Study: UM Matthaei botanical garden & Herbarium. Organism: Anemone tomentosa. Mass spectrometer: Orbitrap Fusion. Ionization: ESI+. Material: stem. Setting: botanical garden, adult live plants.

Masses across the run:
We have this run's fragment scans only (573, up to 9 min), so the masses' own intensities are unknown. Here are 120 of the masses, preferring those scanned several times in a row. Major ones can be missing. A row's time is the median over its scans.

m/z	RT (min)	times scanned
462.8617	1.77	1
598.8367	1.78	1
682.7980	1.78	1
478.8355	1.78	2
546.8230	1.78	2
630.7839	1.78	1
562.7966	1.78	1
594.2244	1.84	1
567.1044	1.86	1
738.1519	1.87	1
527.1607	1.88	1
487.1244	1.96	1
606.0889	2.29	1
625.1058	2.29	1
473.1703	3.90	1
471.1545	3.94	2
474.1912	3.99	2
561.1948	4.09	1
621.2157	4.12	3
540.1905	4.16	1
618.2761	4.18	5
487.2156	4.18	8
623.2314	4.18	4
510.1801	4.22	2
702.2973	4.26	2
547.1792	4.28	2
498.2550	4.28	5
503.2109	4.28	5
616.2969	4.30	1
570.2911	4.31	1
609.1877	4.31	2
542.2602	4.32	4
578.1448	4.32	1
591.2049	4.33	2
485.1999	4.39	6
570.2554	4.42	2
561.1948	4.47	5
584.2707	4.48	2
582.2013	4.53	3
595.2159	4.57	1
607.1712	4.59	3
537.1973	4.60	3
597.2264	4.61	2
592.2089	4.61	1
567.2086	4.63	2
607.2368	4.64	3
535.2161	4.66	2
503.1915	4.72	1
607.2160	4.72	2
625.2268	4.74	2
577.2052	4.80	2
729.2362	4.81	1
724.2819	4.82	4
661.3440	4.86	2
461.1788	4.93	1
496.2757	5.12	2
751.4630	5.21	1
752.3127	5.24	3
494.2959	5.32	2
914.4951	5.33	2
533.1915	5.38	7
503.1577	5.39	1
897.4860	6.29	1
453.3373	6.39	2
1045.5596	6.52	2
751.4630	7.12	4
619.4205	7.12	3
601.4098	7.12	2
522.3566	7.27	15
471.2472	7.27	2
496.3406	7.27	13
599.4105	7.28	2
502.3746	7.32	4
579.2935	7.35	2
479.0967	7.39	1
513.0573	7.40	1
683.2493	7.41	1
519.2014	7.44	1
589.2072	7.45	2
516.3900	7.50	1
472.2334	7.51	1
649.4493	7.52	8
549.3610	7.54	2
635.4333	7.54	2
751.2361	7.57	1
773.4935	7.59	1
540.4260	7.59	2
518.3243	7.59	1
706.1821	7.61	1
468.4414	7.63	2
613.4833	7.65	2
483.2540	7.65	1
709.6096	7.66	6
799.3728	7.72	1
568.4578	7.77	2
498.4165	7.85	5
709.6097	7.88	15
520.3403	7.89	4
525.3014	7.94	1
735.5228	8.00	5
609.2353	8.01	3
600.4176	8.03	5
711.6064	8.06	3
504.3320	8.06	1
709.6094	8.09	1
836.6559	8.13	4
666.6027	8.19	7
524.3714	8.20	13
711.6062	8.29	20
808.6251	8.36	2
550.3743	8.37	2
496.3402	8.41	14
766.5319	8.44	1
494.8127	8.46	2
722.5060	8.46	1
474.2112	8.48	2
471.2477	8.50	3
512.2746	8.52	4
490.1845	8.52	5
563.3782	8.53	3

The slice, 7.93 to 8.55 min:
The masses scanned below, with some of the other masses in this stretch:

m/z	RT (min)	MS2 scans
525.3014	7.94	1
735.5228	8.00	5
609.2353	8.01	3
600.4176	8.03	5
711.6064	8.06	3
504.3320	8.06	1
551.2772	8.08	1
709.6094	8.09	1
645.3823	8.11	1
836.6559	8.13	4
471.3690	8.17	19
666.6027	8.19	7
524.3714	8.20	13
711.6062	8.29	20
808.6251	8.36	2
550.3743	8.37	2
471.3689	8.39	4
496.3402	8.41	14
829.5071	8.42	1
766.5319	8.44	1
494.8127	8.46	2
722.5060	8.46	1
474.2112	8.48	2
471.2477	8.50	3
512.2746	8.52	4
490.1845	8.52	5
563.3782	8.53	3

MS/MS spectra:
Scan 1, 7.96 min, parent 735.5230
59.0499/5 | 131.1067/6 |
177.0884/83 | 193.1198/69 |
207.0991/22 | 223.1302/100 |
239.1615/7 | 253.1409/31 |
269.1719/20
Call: Formula candidates: C37H76NaO12+ 0.25. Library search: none.

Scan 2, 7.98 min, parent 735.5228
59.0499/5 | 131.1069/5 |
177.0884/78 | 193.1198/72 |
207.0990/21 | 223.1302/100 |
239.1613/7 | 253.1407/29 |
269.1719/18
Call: Low-mass fragments fit 131.1069 C7H15O2+, 59.0499 C3H7O+. Formula candidates: C37H76NaO12+ 0.10. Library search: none.

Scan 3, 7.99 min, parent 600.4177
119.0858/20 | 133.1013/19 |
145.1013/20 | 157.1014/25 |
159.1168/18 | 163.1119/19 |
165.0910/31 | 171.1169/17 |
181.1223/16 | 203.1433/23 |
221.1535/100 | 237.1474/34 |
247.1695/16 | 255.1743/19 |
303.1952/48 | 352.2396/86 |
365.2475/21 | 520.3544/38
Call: Low-mass fragments fit 171.1169 C13H15+, 163.1119 C11H15O+, 159.1168 C12H15+, 157.1014 C12H13+, 145.1013 C11H13+, 133.1013 C10H13+, 119.0858 C9H11+. No confident formula. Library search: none.

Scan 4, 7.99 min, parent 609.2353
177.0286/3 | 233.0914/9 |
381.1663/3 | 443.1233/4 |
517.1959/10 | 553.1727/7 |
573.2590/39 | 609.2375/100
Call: Precursor loses HCl to 573.2590, C4H8 to 553.1727. No confident formula. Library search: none.

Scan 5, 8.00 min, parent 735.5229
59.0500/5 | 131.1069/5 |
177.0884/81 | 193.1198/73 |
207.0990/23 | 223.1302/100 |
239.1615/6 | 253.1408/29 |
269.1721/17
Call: Low-mass fragments fit 131.1069 C7H15O2+, 59.0500 C3H7O+. Formula candidates: C37H76NaO12+ 0.13. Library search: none.

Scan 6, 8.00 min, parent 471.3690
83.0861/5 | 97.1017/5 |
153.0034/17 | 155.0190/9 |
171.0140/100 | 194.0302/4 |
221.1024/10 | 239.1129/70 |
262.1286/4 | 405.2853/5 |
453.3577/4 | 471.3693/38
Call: Low-mass fragments fit 97.1017 C7H13+, 83.0861 C6H11+. No confident formula. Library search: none.

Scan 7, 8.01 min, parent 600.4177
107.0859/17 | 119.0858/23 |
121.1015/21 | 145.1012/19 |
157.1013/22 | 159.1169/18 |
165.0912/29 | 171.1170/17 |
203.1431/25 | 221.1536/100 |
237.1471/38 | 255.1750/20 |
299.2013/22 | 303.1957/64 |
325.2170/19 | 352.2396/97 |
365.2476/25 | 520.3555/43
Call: Low-mass fragments fit 171.1170 C13H15+, 159.1169 C12H15+, 157.1013 C12H13+, 145.1012 C11H13+, 121.1015 C9H13+, 119.0858 C9H11+, 107.0859 C8H11+. No confident formula. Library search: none.

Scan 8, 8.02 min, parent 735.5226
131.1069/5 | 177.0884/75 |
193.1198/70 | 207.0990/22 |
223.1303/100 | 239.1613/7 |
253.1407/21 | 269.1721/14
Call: Formula candidates: C37H76NaO12+ 0.25. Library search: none.

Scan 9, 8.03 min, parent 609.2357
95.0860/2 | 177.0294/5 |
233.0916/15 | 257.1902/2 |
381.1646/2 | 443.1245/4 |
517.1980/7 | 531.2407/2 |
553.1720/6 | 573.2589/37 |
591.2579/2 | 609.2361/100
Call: Precursor loses HCl to 573.2589, C4H8 to 553.1720. No confident formula. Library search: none.

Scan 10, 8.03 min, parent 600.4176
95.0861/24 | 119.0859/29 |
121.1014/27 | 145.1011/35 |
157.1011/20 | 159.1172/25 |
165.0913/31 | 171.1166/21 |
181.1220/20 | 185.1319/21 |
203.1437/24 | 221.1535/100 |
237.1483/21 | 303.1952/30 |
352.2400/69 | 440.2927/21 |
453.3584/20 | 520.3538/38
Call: Low-mass fragments fit 171.1166 C13H15+, 159.1172 C12H15+, 157.1011 C12H13+, 145.1011 C11H13+, 121.1014 C9H13+, 119.0859 C9H11+, 95.0861 C7H11+. Formula candidates: C36H59NO4P+ 0.22. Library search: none.

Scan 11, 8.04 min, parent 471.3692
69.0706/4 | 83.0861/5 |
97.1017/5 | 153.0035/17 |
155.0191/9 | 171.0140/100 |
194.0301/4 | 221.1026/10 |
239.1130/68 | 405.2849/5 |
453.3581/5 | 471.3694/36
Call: Low-mass fragments fit 97.1017 C7H13+, 83.0861 C6H11+. No confident formula. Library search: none.

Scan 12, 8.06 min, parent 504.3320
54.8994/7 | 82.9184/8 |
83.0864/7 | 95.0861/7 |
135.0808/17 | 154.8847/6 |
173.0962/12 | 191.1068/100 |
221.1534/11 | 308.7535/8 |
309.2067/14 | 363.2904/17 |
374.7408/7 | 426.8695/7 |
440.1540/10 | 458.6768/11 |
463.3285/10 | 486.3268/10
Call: Tentative composition C29H46NO6+. Confidence 0.77.
Chance of each structure for C29H42O6 [M+NH4]+: Camphoratin C, C=C(CCC(C)C1CCC2C3=C(C(=O)CC21C)C1(C)CCC(O)C(C)(O)C1CC3=O)C(C)C(=O)O: 0.13; C=C(CCC(C)C1CCC2C3=C(C(=O)CC21C)C1(C)CCC(=O)C(C)(O)C1CC3O)C(C)C(=O)O: 0.07; other: 0.80
Peak assignments: 463.3285 C27H45NO5+•; 363.2904 C23H39O3+; 309.2067 C18H29O4+; 221.1534 C14H21O2+; 191.1068 C12H15O2+; 173.0962 C12H13O+; 135.0808 C9H11O+; 95.0861 C7H11+; 83.0864 C6H11+

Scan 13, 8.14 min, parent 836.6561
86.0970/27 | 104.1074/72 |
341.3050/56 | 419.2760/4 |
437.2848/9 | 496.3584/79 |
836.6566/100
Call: Low-mass fragments fit 104.1074 C5H14NO+, 86.0970 C5H12N+. No confident formula. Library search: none.

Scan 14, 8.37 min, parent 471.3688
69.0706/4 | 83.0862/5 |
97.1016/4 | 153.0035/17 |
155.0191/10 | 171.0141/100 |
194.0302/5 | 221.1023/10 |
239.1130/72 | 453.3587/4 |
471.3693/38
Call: Composition C27H51O6+; not identified further. A better scan would help confirm this. Much of the strong signal is not assigned to this ion.

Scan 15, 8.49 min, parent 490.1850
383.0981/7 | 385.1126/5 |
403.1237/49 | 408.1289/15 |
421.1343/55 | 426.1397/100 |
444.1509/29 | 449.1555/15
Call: Reads as metal adduct ion. Confidence 0.61.

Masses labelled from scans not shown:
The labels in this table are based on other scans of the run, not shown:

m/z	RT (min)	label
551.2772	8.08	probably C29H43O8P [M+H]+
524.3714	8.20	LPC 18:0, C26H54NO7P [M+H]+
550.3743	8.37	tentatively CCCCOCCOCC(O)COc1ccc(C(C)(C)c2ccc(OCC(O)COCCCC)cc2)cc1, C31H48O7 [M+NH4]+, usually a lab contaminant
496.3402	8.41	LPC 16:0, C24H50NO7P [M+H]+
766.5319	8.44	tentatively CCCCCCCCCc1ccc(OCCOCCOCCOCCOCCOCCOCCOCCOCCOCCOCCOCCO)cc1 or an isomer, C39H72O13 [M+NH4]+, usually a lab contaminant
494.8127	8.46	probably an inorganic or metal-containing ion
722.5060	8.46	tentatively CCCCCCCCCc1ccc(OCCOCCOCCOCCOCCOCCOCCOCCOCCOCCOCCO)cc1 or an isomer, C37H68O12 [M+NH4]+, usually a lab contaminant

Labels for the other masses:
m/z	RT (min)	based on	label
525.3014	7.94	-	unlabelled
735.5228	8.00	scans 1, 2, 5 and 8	unlabelled
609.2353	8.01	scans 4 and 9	unlabelled
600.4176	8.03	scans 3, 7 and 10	unlabelled
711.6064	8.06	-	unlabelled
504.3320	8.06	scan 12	tentatively C29H46NO6+
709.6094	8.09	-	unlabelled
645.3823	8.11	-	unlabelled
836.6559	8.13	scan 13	unlabelled
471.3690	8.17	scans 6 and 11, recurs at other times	unlabelled (perhaps background, or a peak's tail)
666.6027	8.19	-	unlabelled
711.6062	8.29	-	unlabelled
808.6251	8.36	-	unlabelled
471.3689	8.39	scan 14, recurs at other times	probably C27H51O6+ (the spectrum may be mixed) (perhaps background, or a peak's tail)
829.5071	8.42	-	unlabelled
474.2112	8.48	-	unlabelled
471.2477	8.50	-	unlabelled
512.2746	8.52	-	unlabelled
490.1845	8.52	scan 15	probably a metal adduct ion
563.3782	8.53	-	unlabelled